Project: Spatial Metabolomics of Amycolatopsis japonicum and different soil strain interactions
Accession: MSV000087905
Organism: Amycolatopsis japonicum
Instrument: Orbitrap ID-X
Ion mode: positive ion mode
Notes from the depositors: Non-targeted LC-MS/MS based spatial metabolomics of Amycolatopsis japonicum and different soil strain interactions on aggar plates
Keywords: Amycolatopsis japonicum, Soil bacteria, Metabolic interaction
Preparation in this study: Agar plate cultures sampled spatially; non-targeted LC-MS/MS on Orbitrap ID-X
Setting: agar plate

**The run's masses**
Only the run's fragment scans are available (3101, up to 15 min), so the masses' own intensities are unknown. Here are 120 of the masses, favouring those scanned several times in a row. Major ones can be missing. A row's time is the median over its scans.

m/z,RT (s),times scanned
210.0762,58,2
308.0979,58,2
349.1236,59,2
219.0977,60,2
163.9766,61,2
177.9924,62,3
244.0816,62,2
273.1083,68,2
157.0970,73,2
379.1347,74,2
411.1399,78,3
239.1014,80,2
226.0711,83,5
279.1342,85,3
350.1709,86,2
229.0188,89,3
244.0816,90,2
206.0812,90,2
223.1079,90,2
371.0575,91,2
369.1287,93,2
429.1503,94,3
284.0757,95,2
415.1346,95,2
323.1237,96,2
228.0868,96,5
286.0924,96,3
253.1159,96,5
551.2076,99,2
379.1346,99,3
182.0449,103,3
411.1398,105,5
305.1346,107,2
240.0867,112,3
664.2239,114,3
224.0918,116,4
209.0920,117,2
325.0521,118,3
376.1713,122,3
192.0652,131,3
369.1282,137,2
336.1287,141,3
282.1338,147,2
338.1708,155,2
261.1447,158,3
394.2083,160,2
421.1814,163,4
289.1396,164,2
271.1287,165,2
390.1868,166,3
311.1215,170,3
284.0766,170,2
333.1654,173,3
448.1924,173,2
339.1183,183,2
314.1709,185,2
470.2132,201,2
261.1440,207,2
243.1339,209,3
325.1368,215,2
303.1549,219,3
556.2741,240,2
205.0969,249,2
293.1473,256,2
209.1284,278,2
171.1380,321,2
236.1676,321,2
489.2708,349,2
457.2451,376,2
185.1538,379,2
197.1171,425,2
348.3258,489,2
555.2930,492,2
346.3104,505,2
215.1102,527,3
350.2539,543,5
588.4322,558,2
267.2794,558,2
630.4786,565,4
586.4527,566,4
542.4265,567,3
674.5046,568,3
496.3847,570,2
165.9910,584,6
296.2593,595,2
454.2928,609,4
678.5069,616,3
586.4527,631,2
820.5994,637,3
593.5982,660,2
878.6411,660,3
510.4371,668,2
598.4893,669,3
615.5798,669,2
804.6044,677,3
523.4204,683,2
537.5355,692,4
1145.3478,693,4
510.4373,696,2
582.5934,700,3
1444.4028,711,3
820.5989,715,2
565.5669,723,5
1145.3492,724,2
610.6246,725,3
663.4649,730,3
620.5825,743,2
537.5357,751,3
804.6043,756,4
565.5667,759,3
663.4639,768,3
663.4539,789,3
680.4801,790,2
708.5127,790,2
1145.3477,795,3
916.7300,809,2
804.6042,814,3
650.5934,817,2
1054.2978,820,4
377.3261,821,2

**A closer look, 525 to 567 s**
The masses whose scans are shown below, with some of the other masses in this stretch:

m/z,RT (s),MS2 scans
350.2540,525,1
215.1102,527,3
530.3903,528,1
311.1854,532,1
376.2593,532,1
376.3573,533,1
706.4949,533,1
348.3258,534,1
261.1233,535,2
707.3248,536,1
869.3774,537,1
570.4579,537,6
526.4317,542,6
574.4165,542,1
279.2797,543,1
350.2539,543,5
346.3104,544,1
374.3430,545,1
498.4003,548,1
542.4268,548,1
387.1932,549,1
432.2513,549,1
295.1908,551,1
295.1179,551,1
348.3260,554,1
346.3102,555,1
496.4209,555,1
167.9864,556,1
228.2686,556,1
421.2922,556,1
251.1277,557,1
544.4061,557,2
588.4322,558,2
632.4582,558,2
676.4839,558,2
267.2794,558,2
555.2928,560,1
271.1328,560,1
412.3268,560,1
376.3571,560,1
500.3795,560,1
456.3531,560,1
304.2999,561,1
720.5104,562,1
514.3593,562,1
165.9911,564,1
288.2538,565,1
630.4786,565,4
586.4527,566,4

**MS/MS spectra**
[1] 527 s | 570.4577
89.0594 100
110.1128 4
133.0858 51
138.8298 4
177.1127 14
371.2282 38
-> Likely formula C29H60O9 ([M+NH4]+, ion C29H64NO9+). Likely class: Organooxygen compounds.
Annotated peaks:
371.2282 = C16H35O9+ (C13H29N lost)
177.1127 = C8H17O4+
133.0858 = C6H13O3+
89.0594 = C4H9O2+
Chance of each structure for C29H60O9 [M+NH4]+:
CCCCCCCCCCCC(C)OCCOCCOCCOCCOCCOCCOCCOCCO: 0.26
CCCCCCCCCCCCCOCCOCCOCCOCCOCCOCCOCCOCCO: 0.14
CCCCCCCCCCC(CC)OCCOCCOCCOCCOCCOCCOCCOCCO (in silico): 0.04
CCCCCCC(CCCCCC)OCCOCCOCCOCCOCCOCCOCCOCCO (in silico): 0.03
something else: 0.53

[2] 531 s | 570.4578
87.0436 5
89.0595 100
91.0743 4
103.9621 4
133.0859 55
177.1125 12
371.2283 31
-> Likely formula C29H60O9 ([M+NH4]+, ion C29H64NO9+). Likely class: Organooxygen compounds.
Annotated peaks:
371.2283 = C16H35O9+ (C13H29N lost)
177.1125 = C8H17O4+
133.0859 = C6H13O3+
91.0743 = C4H11O2+
89.0595 = C4H9O2+
87.0436 = C4H7O2+
Chance of each structure for C29H60O9 [M+NH4]+:
CCCCCCCCCCCC(C)OCCOCCOCCOCCOCCOCCOCCOCCO: 0.26
CCCCCCCCCCCCCOCCOCCOCCOCCOCCOCCOCCOCCO: 0.14
CCCCCCCCCCC(CC)OCCOCCOCCOCCOCCOCCOCCOCCO (in silico): 0.04
CCCCCCC(CCCCCC)OCCOCCOCCOCCOCCOCCOCCOCCO (in silico): 0.03
something else: 0.53

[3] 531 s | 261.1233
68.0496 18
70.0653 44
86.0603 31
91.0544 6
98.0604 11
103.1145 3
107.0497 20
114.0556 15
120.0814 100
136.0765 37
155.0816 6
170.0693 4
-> Likely formula C14H16N2O3 ([M+H]+, ion C14H17N2O3+). Likely class: Carboxylic acids and derivatives.
Annotated peaks:
155.0816 = C7H11N2O2+ (C7H6O lost)
120.0814 = C8H10N+ (C6H7NO3 lost)
114.0556 = C5H8NO2+ (C9H9NO lost)
107.0497 = C7H7O+ (C7H10N2O2 lost)
98.0604 = C5H8NO+ (C9H9NO2 lost)
91.0544 = C7H7+ (C7H10N2O3 lost)
86.0603 = C4H8NO+ (C10H9NO2 lost)
70.0653 = C4H8N+ (C10H9NO3 lost)
68.0496 = C4H6N+ (C10H11NO3 lost)

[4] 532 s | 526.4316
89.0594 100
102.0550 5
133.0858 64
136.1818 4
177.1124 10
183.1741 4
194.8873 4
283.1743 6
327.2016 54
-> Likely formula C27H56O8 ([M+NH4]+, ion C27H60NO8+). Likely class: Organooxygen compounds.
Annotated peaks:
327.2016 = C14H31O8+ (C13H29N lost)
283.1743 = C12H27O7+
183.1741 = C12H23O+
Chance of each structure for C27H56O8 [M+NH4]+:
CCCCCCCCCCCCCOCCOCCOCCOCCOCCOCCOCCO: 0.19
CCCCCCCCCCCC(C)OCCOCCOCCOCCOCCOCCOCCO (in silico): 0.10
something else: 0.71

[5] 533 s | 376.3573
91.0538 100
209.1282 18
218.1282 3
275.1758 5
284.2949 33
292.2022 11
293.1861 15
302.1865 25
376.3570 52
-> The ion is C25H46NO+. Likely class: Benzene and substituted derivatives.
Annotated peaks:
376.3570 = precursor
284.2949 = C18H38NO+ (C7H8 lost)
91.0538 = C7H7+
Chance of each structure for C25H46NO [M]+:
benzyl-(2-hydroxyhexadecyl)-dimethylazanium, CCCCCCCCCCCCCCC(O)C[N+](C)(C)Cc1ccccc1: 0.12
C[N+](C)(CCCCCCCCCCCCCCCCO)Cc1ccccc1 (in silico): 0.09
something else: 0.79

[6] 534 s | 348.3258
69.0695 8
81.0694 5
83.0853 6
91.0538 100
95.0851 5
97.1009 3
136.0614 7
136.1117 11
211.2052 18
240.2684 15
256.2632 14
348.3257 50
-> The ion is C23H42NO+. Likely class: Benzene and substituted derivatives.
Annotated peaks:
348.3257 = precursor
256.2632 = C16H34NO+ (C7H8 lost)
240.2684 = C16H34N+ (C7H8O lost)
211.2052 = C14H27O+ (C9H15N lost)
136.1117 = C9H14N+
95.0851 = C7H11+
91.0538 = C7H7+
83.0853 = C6H11+
81.0694 = C6H9+
69.0695 = C5H9+

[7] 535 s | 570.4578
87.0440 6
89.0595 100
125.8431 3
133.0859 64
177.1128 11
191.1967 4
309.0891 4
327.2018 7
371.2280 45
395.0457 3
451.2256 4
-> Likely formula C29H60O9 ([M+NH4]+, ion C29H64NO9+). Likely class: Organooxygen compounds.
Annotated peaks:
371.2280 = C16H35O9+ (C13H29N lost)
327.2018 = C14H31O8+
177.1128 = C8H17O4+
133.0859 = C6H13O3+
89.0595 = C4H9O2+
87.0440 = C4H7O2+
Chance of each structure for C29H60O9 [M+NH4]+:
CCCCCCCCCCCC(C)OCCOCCOCCOCCOCCOCCOCCOCCO: 0.26
CCCCCCCCCCCCCOCCOCCOCCOCCOCCOCCOCCOCCO: 0.14
CCCCCCCCCCC(CC)OCCOCCOCCOCCOCCOCCOCCOCCO (in silico): 0.04
CCCCCCC(CCCCCC)OCCOCCOCCOCCOCCOCCOCCOCCO (in silico): 0.03
something else: 0.53

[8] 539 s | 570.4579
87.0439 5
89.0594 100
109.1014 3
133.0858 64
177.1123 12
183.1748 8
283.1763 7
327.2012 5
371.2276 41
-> Likely formula C29H60O9 ([M+NH4]+, ion C29H64NO9+). Likely class: Organooxygen compounds.
Annotated peaks:
371.2276 = C16H35O9+ (C13H29N lost)
327.2012 = C14H31O8+
183.1748 = C12H23O+
177.1123 = C8H17O4+
133.0858 = C6H13O3+
89.0594 = C4H9O2+
87.0439 = C4H7O2+
Chance of each structure for C29H60O9 [M+NH4]+:
CCCCCCCCCCCC(C)OCCOCCOCCOCCOCCOCCOCCOCCO: 0.26
CCCCCCCCCCCCCOCCOCCOCCOCCOCCOCCOCCOCCO: 0.14
CCCCCCCCCCC(CC)OCCOCCOCCOCCOCCOCCOCCOCCO (in silico): 0.04
CCCCCCC(CCCCCC)OCCOCCOCCOCCOCCOCCOCCOCCO (in silico): 0.03
something else: 0.53

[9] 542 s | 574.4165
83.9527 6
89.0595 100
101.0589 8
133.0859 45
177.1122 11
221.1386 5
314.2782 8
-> Tentatively CCCCCCCOCCOCCOCCOCCOCCOCCOCCOCCOCCOCCO (C27H56O11, [M+NH4]+). Likely class: Organooxygen compounds.
Annotated peaks:
221.1386 = C10H21O5+
177.1122 = C8H17O4+
133.0859 = C6H13O3+
101.0589 = C5H9O2+
89.0595 = C4H9O2+
Chance of each structure for C27H56O11 [M+NH4]+:
CCCCCCCOCCOCCOCCOCCOCCOCCOCCOCCOCCOCCO: 0.51
something else: 0.49

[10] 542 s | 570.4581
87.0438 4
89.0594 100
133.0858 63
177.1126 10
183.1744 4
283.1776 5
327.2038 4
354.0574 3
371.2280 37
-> Likely formula C29H60O9 ([M+NH4]+, ion C29H64NO9+).
Annotated peaks:
371.2280 = C16H35O9+ (C13H29N lost)
177.1126 = C8H17O4+
133.0858 = C6H13O3+
89.0594 = C4H9O2+
Chance of each structure for C29H60O9 [M+NH4]+:
CCCCCCCCCCCC(C)OCCOCCOCCOCCOCCOCCOCCOCCO: 0.26
CCCCCCCCCCCCCOCCOCCOCCOCCOCCOCCOCCOCCO: 0.14
CCCCCCCCCCC(CC)OCCOCCOCCOCCOCCOCCOCCOCCO (in silico): 0.04
CCCCCCC(CCCCCC)OCCOCCOCCOCCOCCOCCOCCOCCO (in silico): 0.03
something else: 0.53

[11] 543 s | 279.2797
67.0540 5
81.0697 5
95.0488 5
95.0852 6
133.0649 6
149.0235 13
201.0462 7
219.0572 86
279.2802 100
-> By mass alone: 95.0852 C7H11+, 81.0697 C6H9+, 67.0540 C5H7+.

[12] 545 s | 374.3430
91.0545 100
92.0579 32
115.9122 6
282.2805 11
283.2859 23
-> Likely formula C25H43NO ([M+H]+, ion C25H44NO+).
Annotated peaks:
91.0545 = C7H7+
Chance of each structure:
n-benzyloctadecanamide, CCCCCCCCCCCCCCCCCC(=O)NCc1ccccc1 as [M+H]+: 0.48
benzyl-hexadecanoyl-dimethylazanium, CCCCCCCCCCCCCCCC(=O)[N+](C)(C)Cc1ccccc1 as [M]+: 0.05
CC(=O)CCCCCCCCCCCCCC[N+](C)(C)Cc1ccccc1 as [M]+ (in silico): 0.04
something else: 0.43

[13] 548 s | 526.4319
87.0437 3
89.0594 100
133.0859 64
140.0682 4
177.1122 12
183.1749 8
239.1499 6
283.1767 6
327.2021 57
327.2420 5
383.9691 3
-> Likely formula C27H56O8 ([M+NH4]+, ion C27H60NO8+). Likely class: Organooxygen compounds.
Annotated peaks:
183.1749 = C12H23O+
Chance of each structure for C27H56O8 [M+NH4]+:
CCCCCCCCCCCCCOCCOCCOCCOCCOCCOCCOCCO: 0.19
CCCCCCCCCCCC(C)OCCOCCOCCOCCOCCOCCOCCO (in silico): 0.10
something else: 0.71

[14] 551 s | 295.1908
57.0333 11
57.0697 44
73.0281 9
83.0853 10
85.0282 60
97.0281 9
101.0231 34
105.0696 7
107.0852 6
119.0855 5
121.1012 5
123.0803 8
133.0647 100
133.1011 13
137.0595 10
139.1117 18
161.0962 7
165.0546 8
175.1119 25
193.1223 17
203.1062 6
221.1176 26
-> The ion is C17H27O4+.
Annotated peaks:
221.1176 = C13H17O3+ (C4H10O lost)
193.1223 = C12H17O2+ (C5H10O2 lost)
175.1119 = C12H15O+ (C5H12O3 lost)
165.0546 = C9H9O3+ (C8H18O lost)
161.0962 = C11H13O+ (C6H14O3 lost)
139.1117 = C9H15O+ (C8H12O3 lost)
137.0595 = C8H9O2+ (C9H18O2 lost)
133.1011 = C10H13+ (C7H14O4 lost)
133.0647 = C9H9O+ (C8H18O3 lost)
123.0803 = C8H11O+ (C9H16O3 lost)
121.1012 = C9H13+ (C8H14O4 lost)
119.0855 = C9H11+ (C8H16O4 lost)
107.0852 = C8H11+ (C9H16O4 lost)
105.0696 = C8H9+ (C9H18O4 lost)
101.0231 = C4H5O3+ (C13H22O lost)
97.0281 = C5H5O2+ (C12H22O2 lost)
85.0282 = C4H5O2+
83.0853 = C6H11+
73.0281 = C3H5O2+
57.0697 = C4H9+
57.0333 = C3H5O+

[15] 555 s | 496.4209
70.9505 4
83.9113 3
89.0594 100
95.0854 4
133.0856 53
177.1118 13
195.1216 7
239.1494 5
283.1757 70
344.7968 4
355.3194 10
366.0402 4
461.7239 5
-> Likely formula C26H54O7 ([M+NH4]+, ion C26H58NO7+).
Annotated peaks:
283.1757 = C12H27O7+
239.1494 = C10H23O6+
195.1216 = C8H19O5+
95.0854 = C7H11+

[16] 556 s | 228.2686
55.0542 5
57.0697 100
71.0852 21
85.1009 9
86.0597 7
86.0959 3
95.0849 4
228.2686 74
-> The ion is C15H34N+. Likely class: Organonitrogen compounds.
Annotated peaks:
228.2686 = precursor
85.1009 = C6H13+ (C9H21N lost)
71.0852 = C5H11+ (C10H23N lost)
57.0697 = C4H9+ (C11H25N lost)
55.0542 = C4H7+

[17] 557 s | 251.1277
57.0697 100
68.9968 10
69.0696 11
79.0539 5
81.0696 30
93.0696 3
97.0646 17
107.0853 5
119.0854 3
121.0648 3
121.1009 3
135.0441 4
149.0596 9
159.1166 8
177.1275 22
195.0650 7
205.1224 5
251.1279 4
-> Likely formula C14H18O4 ([M+H]+, ion C14H19O4+).
Annotated peaks:
251.1279 = precursor
205.1224 = C13H17O2+ (CH2O2 lost)
195.0650 = C10H11O4+ (C4H8 lost)
177.1275 = C12H17O+ (C2H2O3 lost)
159.1166 = C12H15+ (C2H4O4 lost)
149.0596 = C9H9O2+ (C5H10O2 lost)
135.0441 = C8H7O2+ (C6H12O2 lost)
107.0853 = C8H11+ (C6H8O4 lost)
97.0646 = C6H9O+ (C8H10O3 lost)
81.0696 = C6H9+ (C8H10O4 lost)
79.0539 = C6H7+ (C8H12O4 lost)
69.0696 = C5H9+ (C9H10O4 lost)
68.9968 = C3HO2+ (C11H18O2 lost)
57.0697 = C4H9+ (C10H10O4 lost)
Chance of each structure for C14H18O4 [M+H]+:
3,6-ditert-butylfuro[3,2-b]furan-2,5-dione, CC(C)(C)C1=C2OC(=O)C(C(C)(C)C)=C2OC1=O: 0.10
1,4-ditert-butylfuro[3,4-c]furan-3,6-dione, CC(C)(C)C1=C2C(=O)OC(C(C)(C)C)=C2C(=O)O1: 0.07
C=CC1(C)COC(=O)C12OC(C(C)CC)=CC2=O: 0.06
something else: 0.77

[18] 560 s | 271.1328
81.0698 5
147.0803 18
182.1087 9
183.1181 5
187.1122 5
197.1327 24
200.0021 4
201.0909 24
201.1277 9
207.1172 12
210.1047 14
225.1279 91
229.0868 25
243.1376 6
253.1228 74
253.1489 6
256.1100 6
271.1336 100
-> The ion is C17H19O3+.
Annotated peaks:
271.1336 = precursor
253.1228 = C17H17O2+ (H2O lost)
243.1376 = C16H19O2+ (CO lost)
225.1279 = C16H17O+ (CH2O2 lost)
207.1172 = C16H15+ (CH2O2 + H2O lost)
201.1277 = C14H17O+ (C3H2O2 lost)
201.0909 = C13H13O2+ (C4H6O lost)
197.1327 = C15H17+ (C2H2O3 lost)
187.1122 = C13H15O+ (C4H4O2 lost)
182.1087 = C14H14+•
147.0803 = C10H11O+ (C7H8O2 lost)
81.0698 = C6H9+ (C11H10O3 lost)

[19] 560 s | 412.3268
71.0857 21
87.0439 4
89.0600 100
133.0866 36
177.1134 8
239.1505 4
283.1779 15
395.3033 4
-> By mass alone: 89.0600 C4H9O2+, 71.0857 C5H11+.

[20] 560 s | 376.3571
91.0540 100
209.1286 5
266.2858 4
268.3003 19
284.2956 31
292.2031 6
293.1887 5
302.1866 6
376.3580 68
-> The ion is C25H46NO+.
Annotated peaks:
376.3580 = precursor
268.3003 = C18H38N+ (C7H8O lost)
91.0540 = C7H7+
Chance of each structure for C25H46NO [M]+:
benzyl-(2-hydroxyhexadecyl)-dimethylazanium, CCCCCCCCCCCCCCC(O)C[N+](C)(C)Cc1ccccc1: 0.12
C[N+](C)(CCCCCCCCCCCCCCCCO)Cc1ccccc1 (in silico): 0.09
something else: 0.79

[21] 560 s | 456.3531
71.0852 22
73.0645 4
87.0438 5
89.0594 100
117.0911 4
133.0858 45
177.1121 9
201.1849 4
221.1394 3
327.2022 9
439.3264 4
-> Likely formula C22H46O8 ([M+NH4]+, ion C22H50NO8+).
Annotated peaks:
177.1121 = C8H17O4+
133.0858 = C6H13O3+
117.0911 = C6H13O2+
89.0594 = C4H9O2+
87.0438 = C4H7O2+
71.0852 = C5H11+
Chance of each structure for C22H46O8 [M+NH4]+:
CCCCCCCCOCCOCCOCCOCCOCCOCCOCCO: 0.47
CCCCC(CC)COCCOCCOCCOCCOCCOCCOCCO: 0.09
something else: 0.44

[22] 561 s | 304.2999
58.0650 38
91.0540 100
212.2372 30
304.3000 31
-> [M]+ of C21H38N: Benzododecinium, CCCCCCCCCCCC[N+](C)(C)Cc1ccccc1, or an isomer much like it. Likely class: Benzene and substituted derivatives.
Annotated peaks:
304.3000 = precursor
212.2372 = C14H30N+ (C7H8 lost)
91.0540 = C7H7+
58.0650 = C3H8N+

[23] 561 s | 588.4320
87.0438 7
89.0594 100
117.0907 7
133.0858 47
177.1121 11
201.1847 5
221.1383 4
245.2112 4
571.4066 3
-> Likely formula C28H58O11 ([M+NH4]+, ion C28H62NO11+). Likely class: Organooxygen compounds.
Annotated peaks:
245.2112 = C14H29O3+
201.1847 = C12H25O2+
177.1121 = C8H17O4+
133.0858 = C6H13O3+
117.0907 = C6H13O2+
89.0594 = C4H9O2+
87.0438 = C4H7O2+
Chance of each structure for C28H58O11 [M+NH4]+:
CCCCCCCCOCCOCCOCCOCCOCCOCCOCCOCCOCCOCCO: 0.35
CCCCC(CC)COCCOCCOCCOCCOCCOCCOCCOCCOCCOCCO: 0.07
something else: 0.58

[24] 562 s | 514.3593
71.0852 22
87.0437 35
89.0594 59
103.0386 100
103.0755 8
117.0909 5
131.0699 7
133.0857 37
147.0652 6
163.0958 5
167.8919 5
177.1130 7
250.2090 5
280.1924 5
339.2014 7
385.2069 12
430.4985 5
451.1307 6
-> Tentatively CCCCCCCCOCCOCCOCCOCCOCCOCCOCCOCC(=O)O (C24H48O10, [M+NH4]+). Likely class: Carboxylic acids and derivatives.
Annotated peaks:
385.2069 = C16H33O10+ (C8H19N lost)
339.2014 = C15H31O8+ (C9H21NO2 lost)
163.0958 = C7H15O4+
147.0652 = C6H11O4+
133.0857 = C6H13O3+
131.0699 = C6H11O3+
117.0909 = C6H13O2+
103.0755 = C5H11O2+
103.0386 = C4H7O3+
89.0594 = C4H9O2+
87.0437 = C4H7O2+
71.0852 = C5H11+
Chance of each structure for C24H48O10 [M+NH4]+:
CCCCCCCCOCCOCCOCCOCCOCCOCCOCCOCC(=O)O: 0.52
something else: 0.48

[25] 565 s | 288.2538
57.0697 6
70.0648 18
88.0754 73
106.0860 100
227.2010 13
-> C16H33NO3, seen as [M+H]+. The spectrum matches Lauryl diethanolamide, CCCCCCCCCCCC(=O)N(CCO)CCO (MSI level 2). Branching and double-bond position are not determined by this spectrum. Class: Lipids and lipid-like molecules / Fatty Acyls.
Annotated peaks:
227.2010 = C14H27O2+ (C2H7NO lost)
106.0860 = C4H12NO2+ (C12H22O lost)
88.0754 = C4H10NO+
70.0648 = C4H8N+
57.0697 = C4H9+

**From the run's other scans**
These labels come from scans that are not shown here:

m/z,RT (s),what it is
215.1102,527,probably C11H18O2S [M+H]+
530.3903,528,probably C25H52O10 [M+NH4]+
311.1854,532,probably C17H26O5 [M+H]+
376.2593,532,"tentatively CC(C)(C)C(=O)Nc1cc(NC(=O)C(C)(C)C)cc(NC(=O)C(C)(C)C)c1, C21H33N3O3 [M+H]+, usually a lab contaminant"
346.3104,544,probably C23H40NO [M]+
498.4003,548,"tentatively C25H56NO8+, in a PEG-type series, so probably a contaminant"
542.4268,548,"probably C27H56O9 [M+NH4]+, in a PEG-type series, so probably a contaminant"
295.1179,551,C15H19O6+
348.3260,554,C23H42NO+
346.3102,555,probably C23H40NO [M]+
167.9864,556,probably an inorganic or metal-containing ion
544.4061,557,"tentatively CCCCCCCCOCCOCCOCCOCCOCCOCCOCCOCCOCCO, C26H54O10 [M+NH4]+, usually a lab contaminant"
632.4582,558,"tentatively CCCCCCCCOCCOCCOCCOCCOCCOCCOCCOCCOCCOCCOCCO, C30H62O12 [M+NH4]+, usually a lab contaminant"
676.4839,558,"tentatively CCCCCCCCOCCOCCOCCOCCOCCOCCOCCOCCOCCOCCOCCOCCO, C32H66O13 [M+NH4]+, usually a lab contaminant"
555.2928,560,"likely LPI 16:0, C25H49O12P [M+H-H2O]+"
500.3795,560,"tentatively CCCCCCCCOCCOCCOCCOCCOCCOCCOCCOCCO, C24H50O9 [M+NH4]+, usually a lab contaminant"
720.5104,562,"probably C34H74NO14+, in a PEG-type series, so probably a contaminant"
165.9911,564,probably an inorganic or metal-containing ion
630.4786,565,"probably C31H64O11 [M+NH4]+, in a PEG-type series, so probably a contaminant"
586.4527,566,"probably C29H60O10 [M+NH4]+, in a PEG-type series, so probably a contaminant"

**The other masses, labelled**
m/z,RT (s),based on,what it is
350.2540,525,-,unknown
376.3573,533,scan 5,C25H46NO+
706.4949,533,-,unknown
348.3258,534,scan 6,C23H42NO+
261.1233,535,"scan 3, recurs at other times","probably C14H16N2O3 [M+H]+ (perhaps background, or a peak's tail)"
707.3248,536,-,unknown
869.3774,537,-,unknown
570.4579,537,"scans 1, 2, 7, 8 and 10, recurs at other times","probably C29H60O9 [M+NH4]+ (perhaps background, or a peak's tail)"
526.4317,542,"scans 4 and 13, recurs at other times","probably C27H56O8 [M+NH4]+ (perhaps background, or a peak's tail)"
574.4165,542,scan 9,"tentatively CCCCCCCOCCOCCOCCOCCOCCOCCOCCOCCOCCOCCO, C27H56O11 [M+NH4]+, usually a lab contaminant"
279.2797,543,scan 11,unknown
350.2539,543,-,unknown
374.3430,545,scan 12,probably C25H43NO [M+H]+
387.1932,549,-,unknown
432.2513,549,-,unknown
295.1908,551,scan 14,C17H27O4+
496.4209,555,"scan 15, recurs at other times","probably C26H54O7 [M+NH4]+ (perhaps background, or a peak's tail)"
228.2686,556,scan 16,C15H34N+
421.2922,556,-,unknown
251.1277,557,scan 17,probably C14H18O4 [M+H]+
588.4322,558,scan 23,"probably C28H58O11 [M+NH4]+, in a PEG-type series, so probably a contaminant"
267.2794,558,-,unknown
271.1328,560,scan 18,C17H19O3+
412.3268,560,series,"likely a PEG-type polymer or detergent, one of a series 44.026 Da apart in neutral mass"
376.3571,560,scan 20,C25H46NO+
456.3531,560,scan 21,"probably C22H46O8 [M+NH4]+, in a PEG-type series, so probably a contaminant"
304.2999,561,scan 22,"Benzododecinium or an isomer, C21H38N [M]+, usually a lab contaminant"
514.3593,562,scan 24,"tentatively CCCCCCCCOCCOCCOCCOCCOCCOCCOCCOCC(=O)O, C24H48O10 [M+NH4]+, usually a lab contaminant"
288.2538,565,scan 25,"putatively Lauryl diethanolamide or an isomer, C16H33NO3 [M+H]+, usually a lab contaminant"